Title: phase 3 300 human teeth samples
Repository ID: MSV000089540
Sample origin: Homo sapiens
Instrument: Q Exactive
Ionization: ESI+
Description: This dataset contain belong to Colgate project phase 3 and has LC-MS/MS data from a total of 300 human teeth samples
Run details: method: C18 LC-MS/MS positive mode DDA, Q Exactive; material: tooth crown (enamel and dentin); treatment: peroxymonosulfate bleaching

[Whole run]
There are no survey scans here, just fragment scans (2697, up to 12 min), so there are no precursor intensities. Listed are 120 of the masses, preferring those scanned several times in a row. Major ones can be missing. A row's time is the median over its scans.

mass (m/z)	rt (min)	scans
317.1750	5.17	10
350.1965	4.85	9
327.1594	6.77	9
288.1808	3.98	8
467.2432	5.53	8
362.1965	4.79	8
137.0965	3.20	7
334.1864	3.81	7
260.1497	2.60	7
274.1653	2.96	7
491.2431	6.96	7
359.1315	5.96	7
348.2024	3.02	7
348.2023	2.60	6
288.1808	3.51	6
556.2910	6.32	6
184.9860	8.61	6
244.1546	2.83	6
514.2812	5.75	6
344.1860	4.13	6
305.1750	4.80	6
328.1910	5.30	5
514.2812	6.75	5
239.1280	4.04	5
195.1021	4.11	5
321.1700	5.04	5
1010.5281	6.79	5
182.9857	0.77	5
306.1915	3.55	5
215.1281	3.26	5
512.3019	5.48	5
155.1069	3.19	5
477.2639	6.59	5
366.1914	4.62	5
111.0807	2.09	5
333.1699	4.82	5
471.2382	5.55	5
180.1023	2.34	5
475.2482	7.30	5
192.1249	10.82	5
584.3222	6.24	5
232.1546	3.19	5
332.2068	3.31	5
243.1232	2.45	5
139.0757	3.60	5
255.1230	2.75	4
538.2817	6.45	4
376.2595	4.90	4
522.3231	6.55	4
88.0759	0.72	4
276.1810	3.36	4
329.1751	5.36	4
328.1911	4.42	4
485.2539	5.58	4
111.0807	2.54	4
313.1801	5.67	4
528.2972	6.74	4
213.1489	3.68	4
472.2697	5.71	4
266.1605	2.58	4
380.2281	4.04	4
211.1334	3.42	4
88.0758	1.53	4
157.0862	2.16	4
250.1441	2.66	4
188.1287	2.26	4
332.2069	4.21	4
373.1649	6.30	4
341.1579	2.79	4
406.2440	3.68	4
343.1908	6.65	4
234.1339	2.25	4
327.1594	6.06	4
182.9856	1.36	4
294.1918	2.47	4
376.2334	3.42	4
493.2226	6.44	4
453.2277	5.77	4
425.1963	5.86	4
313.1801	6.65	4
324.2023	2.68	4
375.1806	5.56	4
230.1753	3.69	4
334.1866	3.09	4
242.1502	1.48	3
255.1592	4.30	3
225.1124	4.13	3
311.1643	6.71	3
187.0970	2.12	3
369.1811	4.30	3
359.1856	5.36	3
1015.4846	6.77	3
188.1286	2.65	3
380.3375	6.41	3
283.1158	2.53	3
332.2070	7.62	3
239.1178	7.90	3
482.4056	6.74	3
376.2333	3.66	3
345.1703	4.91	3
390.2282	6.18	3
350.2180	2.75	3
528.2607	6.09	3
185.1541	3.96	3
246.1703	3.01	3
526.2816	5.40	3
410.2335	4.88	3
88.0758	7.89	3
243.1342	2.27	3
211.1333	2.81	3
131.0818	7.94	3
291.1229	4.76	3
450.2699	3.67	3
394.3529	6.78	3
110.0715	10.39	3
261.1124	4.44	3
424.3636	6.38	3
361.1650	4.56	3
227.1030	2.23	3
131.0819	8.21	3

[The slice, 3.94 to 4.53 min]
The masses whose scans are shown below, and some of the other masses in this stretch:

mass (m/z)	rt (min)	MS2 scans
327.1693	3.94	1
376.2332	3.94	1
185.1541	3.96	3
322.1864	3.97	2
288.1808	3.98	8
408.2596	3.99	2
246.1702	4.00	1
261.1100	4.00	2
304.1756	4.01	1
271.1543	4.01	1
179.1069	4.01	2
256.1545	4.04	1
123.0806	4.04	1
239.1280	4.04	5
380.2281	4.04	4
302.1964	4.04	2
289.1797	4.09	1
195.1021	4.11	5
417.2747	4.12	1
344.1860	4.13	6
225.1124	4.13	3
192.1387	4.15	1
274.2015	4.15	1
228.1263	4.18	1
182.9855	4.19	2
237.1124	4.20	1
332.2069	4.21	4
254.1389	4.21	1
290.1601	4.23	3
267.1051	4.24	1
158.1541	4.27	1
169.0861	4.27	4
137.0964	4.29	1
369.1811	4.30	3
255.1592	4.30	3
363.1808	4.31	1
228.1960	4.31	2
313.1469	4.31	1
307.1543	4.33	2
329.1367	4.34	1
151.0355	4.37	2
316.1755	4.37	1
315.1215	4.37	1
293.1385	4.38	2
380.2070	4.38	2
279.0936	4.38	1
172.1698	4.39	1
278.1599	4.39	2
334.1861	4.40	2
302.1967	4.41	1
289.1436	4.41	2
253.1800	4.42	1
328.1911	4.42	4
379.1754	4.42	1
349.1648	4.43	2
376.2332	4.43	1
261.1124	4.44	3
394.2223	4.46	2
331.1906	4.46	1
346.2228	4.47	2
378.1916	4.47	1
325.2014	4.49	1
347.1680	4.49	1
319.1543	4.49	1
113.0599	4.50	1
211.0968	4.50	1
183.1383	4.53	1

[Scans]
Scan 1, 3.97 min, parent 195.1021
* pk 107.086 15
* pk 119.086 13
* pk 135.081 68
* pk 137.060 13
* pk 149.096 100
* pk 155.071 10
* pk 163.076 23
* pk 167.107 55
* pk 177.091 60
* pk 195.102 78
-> Likely formula C11H14O3 ([M+H]+, ion C11H15O3+).
Peak formulas, by exact mass:
m/z 195.102 C11H15O3+ (precursor)
m/z 177.091 C11H13O2+ (loss of H2O)
m/z 167.107 C10H15O2+ (loss of CO)
m/z 163.076 C10H11O2+ (loss of CH4O)
m/z 155.071 C8H11O3+ (loss of C3H4)
m/z 149.096 C10H13O+ (loss of CH2O2)
m/z 137.060 C8H9O2+ (loss of C3H6O)
m/z 135.081 C9H11O+ (loss of C2H4O2)
m/z 119.086 C9H11+ (loss of C2H4O3)
m/z 107.086 C8H11+ (loss of C3H4O3)

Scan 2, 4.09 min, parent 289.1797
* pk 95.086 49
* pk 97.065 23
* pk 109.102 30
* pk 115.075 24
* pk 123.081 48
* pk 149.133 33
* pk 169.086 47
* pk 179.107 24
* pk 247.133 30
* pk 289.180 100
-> Tentative composition C18H25O3+.
Peak formulas, by exact mass:
m/z 289.180 C18H25O3+ (precursor)
m/z 247.133 C15H19O3+ (loss of C3H6)
m/z 179.107 C11H15O2+
m/z 169.086 C9H13O3+
m/z 149.133 C11H17+
m/z 115.075 C6H11O2+
m/z 109.102 C8H13+
m/z 97.065 C6H9O+
m/z 95.086 C7H11+

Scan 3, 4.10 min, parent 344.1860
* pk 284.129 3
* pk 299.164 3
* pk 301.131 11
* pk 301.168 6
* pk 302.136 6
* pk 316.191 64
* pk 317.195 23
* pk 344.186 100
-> Ion formula C20H26NO4+; adduct and structure open.
Peak formulas, by exact mass:
m/z 344.186 C20H26NO4+ (precursor)
m/z 316.191 C19H26NO3+ (loss of CO)
m/z 301.131 C17H19NO4+•
m/z 299.164 C19H23O3+ (loss of CH3NO)
m/z 284.129 C17H18NO3+ (loss of C3H8O)

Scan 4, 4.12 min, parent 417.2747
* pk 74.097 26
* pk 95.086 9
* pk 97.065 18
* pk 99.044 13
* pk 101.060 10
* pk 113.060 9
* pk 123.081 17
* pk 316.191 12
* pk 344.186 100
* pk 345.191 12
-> Low-mass fragments fit 101.060 C5H9O2+, 99.044 C5H7O2+, 97.065 C6H9O+, 95.086 C7H11+, 74.097 C4H12N+. Candidate ion formulas, none certain: C24H37N2O4+, score 0.34.

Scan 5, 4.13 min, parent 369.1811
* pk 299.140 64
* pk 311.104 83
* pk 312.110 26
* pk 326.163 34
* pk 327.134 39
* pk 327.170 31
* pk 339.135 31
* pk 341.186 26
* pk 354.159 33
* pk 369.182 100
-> Likely formula C21H24N2O4 ([M+H]+, ion C21H25N2O4+).
Peak formulas, by exact mass:
m/z 369.182 C21H25N2O4+ (precursor)
m/z 354.159 C20H22N2O4+•
m/z 341.186 C20H25N2O3+ (loss of CO)
m/z 339.135 C19H19N2O4+ (loss of C2H6)
m/z 327.170 C19H23N2O3+ (loss of C2H2O)
m/z 327.134 C18H19N2O4+ (loss of C3H6)
m/z 326.163 C19H22N2O3+•
m/z 311.104 C17H15N2O4+ (loss of C4H10)
m/z 299.140 C17H19N2O3+ (loss of C4H6O)

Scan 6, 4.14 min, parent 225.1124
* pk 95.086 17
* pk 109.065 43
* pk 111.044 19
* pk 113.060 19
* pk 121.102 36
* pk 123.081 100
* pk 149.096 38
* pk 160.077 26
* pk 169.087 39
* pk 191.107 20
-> Ion formula C12H17O4+; adduct and structure open.
Peak formulas, by exact mass:
m/z 169.087 C9H13O3+ (loss of C3H4O)
m/z 149.096 C10H13O+ (loss of C2H4O3)
m/z 121.102 C9H13+
m/z 113.060 C6H9O2+
m/z 111.044 C6H7O2+
m/z 109.065 C7H9O+
m/z 95.086 C7H11+

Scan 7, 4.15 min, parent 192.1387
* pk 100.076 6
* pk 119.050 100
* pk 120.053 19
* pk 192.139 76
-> Ion formula C12H18NO+; adduct and structure open. Class: Benzene and substituted derivatives.
Peak formulas, by exact mass:
m/z 192.139 C12H18NO+ (precursor)
m/z 119.050 C8H7O+ (loss of C4H11N)
m/z 100.076 C5H10NO+ (loss of C7H8)

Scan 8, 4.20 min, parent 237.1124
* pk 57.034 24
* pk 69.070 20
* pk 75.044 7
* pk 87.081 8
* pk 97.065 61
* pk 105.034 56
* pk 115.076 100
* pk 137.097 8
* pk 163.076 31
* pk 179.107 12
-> Likely formula C13H16O4 ([M+H]+, ion C13H17O4+). Class: Benzene and substituted derivatives.
Peak formulas, by exact mass:
m/z 179.107 C11H15O2+ (loss of C2H2O2)
m/z 163.076 C10H11O2+ (loss of C3H6O2)
m/z 137.097 C9H13O+
m/z 115.076 C6H11O2+
m/z 105.034 C7H5O+
m/z 97.065 C6H9O+
m/z 87.081 C5H11O+
m/z 75.044 C3H7O2+
m/z 69.070 C5H9+
m/z 57.034 C3H5O+

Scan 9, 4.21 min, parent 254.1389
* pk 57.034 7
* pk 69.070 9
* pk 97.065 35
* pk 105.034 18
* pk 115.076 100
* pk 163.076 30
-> Elutes with scan 8, and together they fit one molecule, C13H16O4, as [M+H]+ there and [M+NH4]+ here. So this ion is probably C13H20NO4+.
Peak formulas, by exact mass:
m/z 163.076 C10H11O2+ (loss of C3H9NO2)
m/z 115.076 C6H11O2+
m/z 105.034 C7H5O+
m/z 97.065 C6H9O+
m/z 69.070 C5H9+
m/z 57.034 C3H5O+

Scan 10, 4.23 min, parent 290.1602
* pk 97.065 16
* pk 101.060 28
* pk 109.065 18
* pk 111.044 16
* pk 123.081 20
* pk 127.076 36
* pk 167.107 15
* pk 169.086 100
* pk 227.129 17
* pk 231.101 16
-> Ion formula C13H24NO6+; adduct and structure open.
Peak formulas, by exact mass:
m/z 227.129 C12H19O4+ (loss of CH5NO2)
m/z 169.086 C9H13O3+
m/z 167.107 C10H15O2+
m/z 127.076 C7H11O2+
m/z 111.044 C6H7O2+
m/z 109.065 C7H9O+
m/z 101.060 C5H9O2+
m/z 97.065 C6H9O+

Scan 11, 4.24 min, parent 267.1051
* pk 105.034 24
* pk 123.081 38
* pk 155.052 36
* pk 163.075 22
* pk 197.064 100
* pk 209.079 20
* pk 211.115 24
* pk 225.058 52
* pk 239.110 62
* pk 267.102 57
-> Mass differences fit CO to 239.110, C3H6 to 225.058. Candidate ion formulas, none certain: C14H19O3S+, score 0.62. Under C14H19O3S+: peaks explained: 239.110 C13H19O2S+, 225.058 C11H13O3S+, 211.115 C12H19OS+, 197.064 C10H13O2S+, 163.075 C10H11O2+, 155.052 C8H11OS+, 105.034 C7H5O+.

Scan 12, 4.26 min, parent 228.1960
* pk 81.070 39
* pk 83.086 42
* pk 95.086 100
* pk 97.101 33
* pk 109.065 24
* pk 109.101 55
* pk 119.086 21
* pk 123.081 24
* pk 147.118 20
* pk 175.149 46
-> Ion formula C13H26NO2+; adduct and structure open. Class: Fatty Acyls.
Peak formulas, by exact mass:
m/z 175.149 C13H19+ (loss of 2 H2O + NH3)
m/z 147.118 C11H15+
m/z 119.086 C9H11+
m/z 109.101 C8H13+
m/z 109.065 C7H9O+
m/z 97.101 C7H13+
m/z 95.086 C7H11+
m/z 83.086 C6H11+
m/z 81.070 C6H9+

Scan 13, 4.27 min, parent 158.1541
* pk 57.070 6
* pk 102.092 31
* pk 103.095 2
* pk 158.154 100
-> Likely formula C9H19NO ([M+H]+, ion C9H20NO+).
Peak formulas, by exact mass:
m/z 158.154 C9H20NO+ (precursor)
m/z 102.092 C5H12NO+ (loss of C4H8)
m/z 57.070 C4H9+

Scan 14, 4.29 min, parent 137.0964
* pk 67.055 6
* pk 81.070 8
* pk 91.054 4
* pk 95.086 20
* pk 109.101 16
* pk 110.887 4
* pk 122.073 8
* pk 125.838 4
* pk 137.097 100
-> Ion formula C9H13O+; adduct and structure open.
Peak formulas, by exact mass:
m/z 137.097 C9H13O+ (precursor)
m/z 122.073 C8H10O+•
m/z 109.101 C8H13+ (loss of CO)
m/z 95.086 C7H11+ (loss of C2H2O)
m/z 91.054 C7H7+ (loss of C2H6O)
m/z 81.070 C6H9+ (loss of C3H4O)
m/z 67.055 C5H7+ (loss of C4H6O)

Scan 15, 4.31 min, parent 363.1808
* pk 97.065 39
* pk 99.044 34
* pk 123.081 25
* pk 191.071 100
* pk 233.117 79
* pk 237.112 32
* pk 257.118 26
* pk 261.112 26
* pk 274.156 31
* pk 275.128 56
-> Likely formula C20H26O6 ([M+H]+, ion C20H27O6+).
Peak formulas, by exact mass:
m/z 275.128 C16H19O4+ (loss of C4H8O2)
m/z 274.156 C17H22O3+•
m/z 261.112 C15H17O4+
m/z 257.118 C16H17O3+
m/z 237.112 C13H17O4+
m/z 233.117 C14H17O3+
m/z 191.071 C11H11O3+
m/z 99.044 C5H7O2+
m/z 97.065 C6H9O+

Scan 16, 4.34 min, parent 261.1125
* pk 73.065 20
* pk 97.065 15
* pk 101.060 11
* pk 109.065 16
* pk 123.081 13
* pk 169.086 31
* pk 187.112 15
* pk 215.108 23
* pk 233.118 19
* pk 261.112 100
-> The ion is best explained as C15H17O4+.
Peak formulas, by exact mass:
m/z 261.112 C15H17O4+ (precursor)
m/z 233.118 C14H17O3+ (loss of CO)
m/z 215.108 C14H15O2+ (loss of CH2O2)
m/z 187.112 C13H15O+ (loss of C2H2O3)
m/z 169.086 C9H13O3+ (loss of C6H4O)
m/z 109.065 C7H9O+
m/z 101.060 C5H9O2+
m/z 97.065 C6H9O+
m/z 73.065 C4H9O+

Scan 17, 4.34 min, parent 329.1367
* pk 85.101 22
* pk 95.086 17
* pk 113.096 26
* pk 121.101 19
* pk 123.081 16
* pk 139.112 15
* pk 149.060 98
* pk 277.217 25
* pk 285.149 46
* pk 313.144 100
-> Tentative composition C17H22NaO5+.
Peak formulas, by exact mass:
m/z 149.060 C9H9O2+
m/z 139.112 C9H15O+
m/z 121.101 C9H13+
m/z 113.096 C7H13O+
m/z 95.086 C7H11+
m/z 85.101 C6H13+

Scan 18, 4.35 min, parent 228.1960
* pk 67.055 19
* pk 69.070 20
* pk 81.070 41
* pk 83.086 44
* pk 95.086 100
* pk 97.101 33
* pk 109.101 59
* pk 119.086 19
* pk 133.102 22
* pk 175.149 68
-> Ion formula C13H26NO2+; adduct and structure open. Class: Fatty Acyls.
Peak formulas, by exact mass:
m/z 175.149 C13H19+ (loss of 2 H2O + NH3)
m/z 133.102 C10H13+
m/z 119.086 C9H11+
m/z 109.101 C8H13+
m/z 97.101 C7H13+
m/z 95.086 C7H11+
m/z 83.086 C6H11+
m/z 81.070 C6H9+
m/z 69.070 C5H9+
m/z 67.055 C5H7+

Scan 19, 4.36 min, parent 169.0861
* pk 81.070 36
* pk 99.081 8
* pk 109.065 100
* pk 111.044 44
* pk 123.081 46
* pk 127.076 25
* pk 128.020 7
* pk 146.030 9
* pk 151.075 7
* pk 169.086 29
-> Ion formula C9H13O3+; adduct and structure open.
Peak formulas, by exact mass:
m/z 169.086 C9H13O3+ (precursor)
m/z 151.075 C9H11O2+ (loss of H2O)
m/z 127.076 C7H11O2+ (loss of C2H2O)
m/z 111.044 C6H7O2+ (loss of C3H6O)
m/z 109.065 C7H9O+ (loss of C2H4O2)
m/z 99.081 C6H11O+ (loss of C3H2O2)
m/z 81.070 C6H9+ (loss of C3H4O3)

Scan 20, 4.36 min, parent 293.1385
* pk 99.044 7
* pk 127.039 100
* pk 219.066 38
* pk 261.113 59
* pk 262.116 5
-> Tentative composition C16H21O5+.
Peak formulas, by exact mass:
m/z 261.113 C15H17O4+ (loss of CH4O)
m/z 219.066 C12H11O4+ (loss of C4H10O)
m/z 127.039 C6H7O3+
m/z 99.044 C5H7O2+

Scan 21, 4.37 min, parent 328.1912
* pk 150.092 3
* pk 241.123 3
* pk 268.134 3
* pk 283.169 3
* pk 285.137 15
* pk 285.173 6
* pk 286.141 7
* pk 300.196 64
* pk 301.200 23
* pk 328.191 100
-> Ion formula C20H26NO3+; adduct and structure open.
Peak formulas, by exact mass:
m/z 328.191 C20H26NO3+ (precursor)
m/z 300.196 C19H26NO2+ (loss of CO)
m/z 285.137 C17H19NO3+•
m/z 283.169 C19H23O2+ (loss of CH3NO)
m/z 268.134 C17H18NO2+ (loss of C3H8O)
m/z 241.123 C16H17O2+ (loss of C4H9NO)
m/z 150.092 C9H12NO+

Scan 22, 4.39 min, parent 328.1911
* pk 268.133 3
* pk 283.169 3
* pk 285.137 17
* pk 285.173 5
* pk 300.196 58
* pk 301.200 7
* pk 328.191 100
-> Ion formula C20H26NO3+; adduct and structure open.
Peak formulas, by exact mass:
m/z 328.191 C20H26NO3+ (precursor)
m/z 300.196 C19H26NO2+ (loss of CO)
m/z 285.137 C17H19NO3+•
m/z 283.169 C19H23O2+ (loss of CH3NO)
m/z 268.133 C17H18NO2+ (loss of C3H8O)

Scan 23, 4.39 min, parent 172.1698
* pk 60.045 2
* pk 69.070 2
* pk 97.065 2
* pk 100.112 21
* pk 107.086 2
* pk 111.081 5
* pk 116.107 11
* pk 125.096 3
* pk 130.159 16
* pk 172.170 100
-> Likely formula C10H21NO ([M+H]+, ion C10H22NO+). Class: Carboxylic acids and derivatives.
Chance of each structure for C10H21NO [M+H]+:
N,N-Dibutylacetamide, CCCCN(CCCC)C(C)=O 37%
N-octylacetamide, CCCCCCCCNC(C)=O 9%
not listed 54%
Peak formulas, by exact mass:
m/z 172.170 C10H22NO+ (precursor)
m/z 130.159 C8H20N+ (loss of C2H2O)
m/z 116.107 C6H14NO+ (loss of C4H8)
m/z 100.112 C6H14N+ (loss of C4H8O)
m/z 69.070 C5H9+
m/z 60.045 C2H6NO+

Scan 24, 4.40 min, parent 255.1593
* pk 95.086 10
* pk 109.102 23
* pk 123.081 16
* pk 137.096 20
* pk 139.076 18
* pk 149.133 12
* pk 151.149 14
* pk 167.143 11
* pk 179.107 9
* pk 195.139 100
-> Ion formula C14H23O4+; adduct and structure open.
Peak formulas, by exact mass:
m/z 195.139 C12H19O2+ (loss of C2H4O2)
m/z 179.107 C11H15O2+ (loss of C3H8O2)
m/z 167.143 C11H19O+ (loss of C3H4O3)
m/z 151.149 C11H19+
m/z 149.133 C11H17+
m/z 139.076 C8H11O2+
m/z 137.096 C9H13O+
m/z 109.102 C8H13+
m/z 95.086 C7H11+

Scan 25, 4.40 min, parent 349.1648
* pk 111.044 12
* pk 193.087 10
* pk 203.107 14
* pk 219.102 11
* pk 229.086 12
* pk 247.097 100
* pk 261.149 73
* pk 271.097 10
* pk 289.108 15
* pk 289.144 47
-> Likely formula C19H24O6 ([M+H]+, ion C19H25O6+).
Peak formulas, by exact mass:
m/z 289.144 C17H21O4+ (loss of C2H4O2)
m/z 289.108 C16H17O5+ (loss of C3H8O)
m/z 271.097 C16H15O4+
m/z 261.149 C16H21O3+ (loss of C3H4O3)
m/z 247.097 C14H15O4+
m/z 229.086 C14H13O3+
m/z 219.102 C13H15O3+
m/z 203.107 C13H15O2+
m/z 193.087 C11H13O3+
m/z 111.044 C6H7O2+

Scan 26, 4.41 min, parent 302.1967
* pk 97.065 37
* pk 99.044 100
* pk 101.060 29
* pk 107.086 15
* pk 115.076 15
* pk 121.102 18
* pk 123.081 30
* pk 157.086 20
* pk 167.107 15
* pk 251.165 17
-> Likely formula C15H24O5 ([M+NH4]+, ion C15H28NO5+).
Peak formulas, by exact mass:
m/z 167.107 C10H15O2+
m/z 157.086 C8H13O3+
m/z 121.102 C9H13+
m/z 115.076 C6H11O2+
m/z 107.086 C8H11+
m/z 101.060 C5H9O2+
m/z 99.044 C5H7O2+
m/z 97.065 C6H9O+

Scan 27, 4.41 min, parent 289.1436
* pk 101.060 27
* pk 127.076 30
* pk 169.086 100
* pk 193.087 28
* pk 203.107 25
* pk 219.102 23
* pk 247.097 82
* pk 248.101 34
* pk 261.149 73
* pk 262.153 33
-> Ion formula C17H21O4+; adduct and structure open.
Peak formulas, by exact mass:
m/z 261.149 C16H21O3+ (loss of CO)
m/z 247.097 C14H15O4+ (loss of C3H6)
m/z 219.102 C13H15O3+ (loss of C4H6O)
m/z 203.107 C13H15O2+ (loss of C4H6O2)
m/z 193.087 C11H13O3+ (loss of C6H8O)
m/z 169.086 C9H13O3+
m/z 127.076 C7H11O2+
m/z 101.060 C5H9O2+

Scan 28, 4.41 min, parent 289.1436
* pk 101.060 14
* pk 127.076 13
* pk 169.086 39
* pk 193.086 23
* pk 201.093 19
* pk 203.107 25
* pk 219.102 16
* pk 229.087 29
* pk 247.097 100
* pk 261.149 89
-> Ion formula C17H21O4+; adduct and structure open.
Peak formulas, by exact mass:
m/z 261.149 C16H21O3+ (loss of CO)
m/z 247.097 C14H15O4+ (loss of C3H6)
m/z 229.087 C14H13O3+ (loss of C3H8O)
m/z 219.102 C13H15O3+ (loss of C4H6O)
m/z 203.107 C13H15O2+ (loss of C4H6O2)
m/z 201.093 C13H13O2+ (loss of C4H8O2)
m/z 193.086 C11H13O3+ (loss of C6H8O)
m/z 169.086 C9H13O3+
m/z 127.076 C7H11O2+
m/z 101.060 C5H9O2+

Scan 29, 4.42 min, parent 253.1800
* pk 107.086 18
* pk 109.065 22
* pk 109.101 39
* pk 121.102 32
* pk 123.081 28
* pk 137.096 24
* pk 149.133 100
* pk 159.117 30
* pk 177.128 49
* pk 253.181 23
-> Likely formula C15H24O3 ([M+H]+, ion C15H25O3+).
Peak formulas, by exact mass:
m/z 253.181 C15H25O3+ (precursor)
m/z 177.128 C12H17O+ (loss of C3H8O2)
m/z 159.117 C12H15+
m/z 149.133 C11H17+
m/z 137.096 C9H13O+
m/z 121.102 C9H13+
m/z 109.101 C8H13+
m/z 109.065 C7H9O+
m/z 107.086 C8H11+

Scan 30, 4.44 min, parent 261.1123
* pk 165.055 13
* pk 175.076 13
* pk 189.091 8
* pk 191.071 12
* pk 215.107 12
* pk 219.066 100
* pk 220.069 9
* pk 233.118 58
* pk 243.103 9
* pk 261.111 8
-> Ion formula C15H17O4+; adduct and structure open.
Peak formulas, by exact mass:
m/z 261.111 C15H17O4+ (precursor)
m/z 243.103 C15H15O3+ (loss of H2O)
m/z 233.118 C14H17O3+ (loss of CO)
m/z 219.066 C12H11O4+ (loss of C3H6)
m/z 215.107 C14H15O2+ (loss of CH2O2)
m/z 191.071 C11H11O3+ (loss of C4H6O)
m/z 189.091 C12H13O2+ (loss of C3H4O2)
m/z 175.076 C11H11O2+ (loss of C4H6O2)
m/z 165.055 C9H9O3+ (loss of C6H8O)

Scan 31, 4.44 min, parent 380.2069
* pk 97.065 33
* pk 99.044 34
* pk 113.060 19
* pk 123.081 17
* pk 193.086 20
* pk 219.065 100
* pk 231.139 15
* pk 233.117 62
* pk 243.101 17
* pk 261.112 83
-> Appears at about the same time as scan 15, and the two masses fit one molecule, C20H26O6, as [M+H]+ there and [M+NH4]+ here. That would make the ion C20H30NO6+.
Peak formulas, by exact mass:
m/z 261.112 C15H17O4+
m/z 233.117 C14H17O3+
m/z 231.139 C15H19O2+
m/z 219.065 C12H11O4+
m/z 193.086 C11H13O3+
m/z 113.060 C6H9O2+
m/z 99.044 C5H7O2+
m/z 97.065 C6H9O+

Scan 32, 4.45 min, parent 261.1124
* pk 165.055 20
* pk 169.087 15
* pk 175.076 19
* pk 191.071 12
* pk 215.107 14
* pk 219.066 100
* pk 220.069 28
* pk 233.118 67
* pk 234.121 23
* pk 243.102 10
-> Ion formula C15H17O4+; adduct and structure open.
Peak formulas, by exact mass:
m/z 243.102 C15H15O3+ (loss of H2O)
m/z 233.118 C14H17O3+ (loss of CO)
m/z 219.066 C12H11O4+ (loss of C3H6)
m/z 215.107 C14H15O2+ (loss of CH2O2)
m/z 191.071 C11H11O3+ (loss of C4H6O)
m/z 175.076 C11H11O2+ (loss of C4H6O2)
m/z 169.087 C9H13O3+ (loss of C6H4O)
m/z 165.055 C9H9O3+ (loss of C6H8O)

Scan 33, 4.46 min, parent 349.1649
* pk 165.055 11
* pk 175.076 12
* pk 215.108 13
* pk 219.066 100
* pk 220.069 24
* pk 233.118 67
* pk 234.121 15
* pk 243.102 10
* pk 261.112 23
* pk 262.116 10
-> Ion formula C19H25O6+; adduct and structure open.
Peak formulas, by exact mass:
m/z 261.112 C15H17O4+ (loss of C4H8O2)
m/z 243.102 C15H15O3+
m/z 233.118 C14H17O3+
m/z 219.066 C12H11O4+
m/z 215.108 C14H15O2+
m/z 175.076 C11H11O2+
m/z 165.055 C9H9O3+

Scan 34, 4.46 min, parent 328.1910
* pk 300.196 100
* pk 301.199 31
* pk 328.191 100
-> Ion formula C20H26NO3+; adduct and structure open.
Peak formulas, by exact mass:
m/z 328.191 C20H26NO3+ (precursor)
m/z 300.196 C19H26NO2+ (loss of CO)

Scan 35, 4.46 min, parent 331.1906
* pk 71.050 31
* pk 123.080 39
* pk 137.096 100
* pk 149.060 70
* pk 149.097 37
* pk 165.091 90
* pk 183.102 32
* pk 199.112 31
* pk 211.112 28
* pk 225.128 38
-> Ion formula C20H27O4+; adduct and structure open.
Peak formulas, by exact mass:
m/z 225.128 C16H17O+
m/z 211.112 C15H15O+
m/z 199.112 C14H15O+
m/z 183.102 C10H15O3+
m/z 165.091 C10H13O2+
m/z 149.097 C10H13O+
m/z 149.060 C9H9O2+
m/z 137.096 C9H13O+
m/z 71.050 C4H7O+

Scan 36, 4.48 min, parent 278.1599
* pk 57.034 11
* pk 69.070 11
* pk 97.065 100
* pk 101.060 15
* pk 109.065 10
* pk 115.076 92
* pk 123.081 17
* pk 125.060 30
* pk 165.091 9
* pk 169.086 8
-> Likely formula C12H20O6 ([M+NH4]+, ion C12H24NO6+).
Peak formulas, by exact mass:
m/z 169.086 C9H13O3+
m/z 165.091 C10H13O2+
m/z 125.060 C7H9O2+
m/z 115.076 C6H11O2+
m/z 109.065 C7H9O+
m/z 101.060 C5H9O2+
m/z 97.065 C6H9O+
m/z 69.070 C5H9+
m/z 57.034 C3H5O+

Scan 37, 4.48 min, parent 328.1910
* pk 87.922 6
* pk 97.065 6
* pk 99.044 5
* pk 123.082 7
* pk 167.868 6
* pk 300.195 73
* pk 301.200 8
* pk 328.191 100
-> Ion formula C20H26NO3+; adduct and structure open.
Peak formulas, by exact mass:
m/z 328.191 C20H26NO3+ (precursor)
m/z 300.195 C19H26NO2+ (loss of CO)
m/z 99.044 C5H7O2+
m/z 97.065 C6H9O+

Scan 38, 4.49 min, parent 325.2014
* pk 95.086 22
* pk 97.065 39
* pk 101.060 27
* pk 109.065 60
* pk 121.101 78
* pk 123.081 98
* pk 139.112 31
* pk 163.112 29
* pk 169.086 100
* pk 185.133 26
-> Ion formula C18H29O5+; adduct and structure open.
Peak formulas, by exact mass:
m/z 169.086 C9H13O3+
m/z 163.112 C11H15O+
m/z 139.112 C9H15O+
m/z 121.101 C9H13+
m/z 109.065 C7H9O+
m/z 101.060 C5H9O2+
m/z 97.065 C6H9O+
m/z 95.086 C7H11+

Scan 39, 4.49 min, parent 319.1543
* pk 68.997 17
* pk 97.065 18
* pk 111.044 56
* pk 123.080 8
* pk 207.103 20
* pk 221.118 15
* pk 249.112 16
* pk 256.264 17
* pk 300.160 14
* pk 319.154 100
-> Tentative composition C18H23O5+.
Peak formulas, by exact mass:
m/z 319.154 C18H23O5+ (precursor)
m/z 249.112 C14H17O4+ (loss of C4H6O)
m/z 221.118 C13H17O3+ (loss of C5H6O2)
m/z 207.103 C12H15O3+
m/z 111.044 C6H7O2+
m/z 97.065 C6H9O+
m/z 68.997 C3HO2+

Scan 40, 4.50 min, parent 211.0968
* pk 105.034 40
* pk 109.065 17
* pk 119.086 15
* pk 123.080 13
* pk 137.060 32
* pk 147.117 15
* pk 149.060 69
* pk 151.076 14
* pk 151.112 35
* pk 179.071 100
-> Likely formula C11H14O4 ([M+H]+, ion C11H15O4+).
Chance of each structure for C11H14O4 [M+H]+:
Dimethyl carbate, COC(=O)C1C2C=CC(C2)C1C(=O)OC 16%
2-(methoxymethoxy)ethyl benzoate, COCOCCOC(=O)c1ccccc1 13%
2-(2-Hydroxyethoxy)ethyl benzoate, O=C(OCCOCCO)c1ccccc1 13%
not listed 58%
Peak formulas, by exact mass:
m/z 179.071 C10H11O3+ (loss of CH4O)
m/z 151.076 C9H11O2+ (loss of C2H4O2)
m/z 149.060 C9H9O2+ (loss of C2H6O2)
m/z 137.060 C8H9O2+ (loss of C3H6O2)
m/z 119.086 C9H11+ (loss of C2H4O4)
m/z 109.065 C7H9O+
m/z 105.034 C7H5O+

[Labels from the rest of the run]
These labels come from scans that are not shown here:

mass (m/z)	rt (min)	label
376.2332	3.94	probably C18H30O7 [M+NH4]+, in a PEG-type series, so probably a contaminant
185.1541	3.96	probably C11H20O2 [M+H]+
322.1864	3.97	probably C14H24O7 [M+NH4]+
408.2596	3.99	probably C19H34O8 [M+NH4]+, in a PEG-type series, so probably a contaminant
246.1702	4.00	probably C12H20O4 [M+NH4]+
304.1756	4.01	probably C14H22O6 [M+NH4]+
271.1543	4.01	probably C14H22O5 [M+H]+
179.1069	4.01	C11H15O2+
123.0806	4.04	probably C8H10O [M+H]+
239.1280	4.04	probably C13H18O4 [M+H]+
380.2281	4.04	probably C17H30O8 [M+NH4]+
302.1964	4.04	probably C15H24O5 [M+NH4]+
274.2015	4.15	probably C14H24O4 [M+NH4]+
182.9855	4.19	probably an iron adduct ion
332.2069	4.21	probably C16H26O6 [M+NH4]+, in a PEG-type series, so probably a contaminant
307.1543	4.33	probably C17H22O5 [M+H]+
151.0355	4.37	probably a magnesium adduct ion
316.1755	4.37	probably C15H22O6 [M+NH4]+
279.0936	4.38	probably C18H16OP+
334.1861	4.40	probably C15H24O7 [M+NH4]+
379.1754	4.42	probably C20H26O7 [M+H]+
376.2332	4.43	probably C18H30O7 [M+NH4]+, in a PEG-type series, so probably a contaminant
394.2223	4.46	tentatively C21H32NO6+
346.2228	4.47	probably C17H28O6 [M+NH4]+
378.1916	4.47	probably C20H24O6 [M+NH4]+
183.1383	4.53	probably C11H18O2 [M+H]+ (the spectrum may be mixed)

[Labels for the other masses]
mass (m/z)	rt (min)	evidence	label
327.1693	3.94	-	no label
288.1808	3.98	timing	probably [M+NH4]+ of the molecule that gives 271.1543 (C14H22O5)
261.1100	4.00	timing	probably [M+Na]+ of the molecule that gives 239.1280 (C13H18O4)
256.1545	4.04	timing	probably [M+NH4]+ of the molecule that gives 239.1280 (C13H18O4)
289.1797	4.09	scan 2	tentatively C18H25O3+
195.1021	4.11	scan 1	probably C11H14O3 [M+H]+
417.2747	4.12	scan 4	no label
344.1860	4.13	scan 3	C20H26NO4+
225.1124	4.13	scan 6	C12H17O4+
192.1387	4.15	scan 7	C12H18NO+
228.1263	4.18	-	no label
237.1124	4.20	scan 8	probably C13H16O4 [M+H]+
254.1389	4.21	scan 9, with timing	probably [M+NH4]+ of the molecule that gives 237.1124 (C13H16O4)
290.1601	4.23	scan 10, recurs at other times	C13H24NO6+ (perhaps background, or a peak's tail)
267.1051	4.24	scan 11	no label
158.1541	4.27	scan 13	probably C9H19NO [M+H]+
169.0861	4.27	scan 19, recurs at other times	C9H13O3+ (perhaps background, or a peak's tail)
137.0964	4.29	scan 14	C9H13O+
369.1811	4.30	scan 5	probably C21H24N2O4 [M+H]+
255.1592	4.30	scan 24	C14H23O4+
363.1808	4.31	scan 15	probably C20H26O6 [M+H]+
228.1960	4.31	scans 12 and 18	C13H26NO2+
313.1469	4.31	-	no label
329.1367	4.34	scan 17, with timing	probably [M+Na]+ of the molecule that gives 307.1543 (C17H22O5)
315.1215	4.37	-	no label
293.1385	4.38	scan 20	tentatively C16H21O5+
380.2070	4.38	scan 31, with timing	probably [M+NH4]+ of the molecule that gives 363.1808 (C20H26O6)
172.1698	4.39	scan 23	probably C10H21NO [M+H]+
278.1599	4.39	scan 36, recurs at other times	probably C12H20O6 [M+NH4]+ (perhaps background, or a peak's tail)
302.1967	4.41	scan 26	probably C15H24O5 [M+NH4]+
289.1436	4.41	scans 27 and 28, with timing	probably [M+H-H2O]+ of the molecule that gives 307.1543 (C17H22O5)
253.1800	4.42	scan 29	probably C15H24O3 [M+H]+
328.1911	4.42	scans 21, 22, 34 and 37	C20H26NO3+
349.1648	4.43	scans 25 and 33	probably C19H24O6 [M+H]+
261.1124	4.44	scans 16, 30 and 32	C15H17O4+
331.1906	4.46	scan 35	C20H27O4+
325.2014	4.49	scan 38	C18H29O5+
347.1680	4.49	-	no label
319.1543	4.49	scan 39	tentatively C18H23O5+
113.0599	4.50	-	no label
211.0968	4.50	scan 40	probably C11H14O4 [M+H]+

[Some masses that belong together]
- At 4.01 min, 2 masses probably come from one molecule, C14H22O5: 271.1543 [M+H]+ and 288.1808 [M+NH4]+.
- At 4.04 min, 3 masses probably come from one molecule, C13H18O4: 239.1280 [M+H]+, 261.1100 [M+Na]+ and 256.1545 [M+NH4]+.
- At 4.20 min, 2 masses probably come from one molecule, C13H16O4: 237.1124 [M+H]+ and 254.1389 [M+NH4]+.
- At 4.31 min, 2 masses probably come from one molecule, C20H26O6: 363.1808 [M+H]+ and 380.2070 [M+NH4]+.
- At 4.33 min, 3 masses probably come from one molecule, C17H22O5: 307.1543 [M+H]+, 329.1367 [M+Na]+ and 289.1436 [M+H-H2O]+.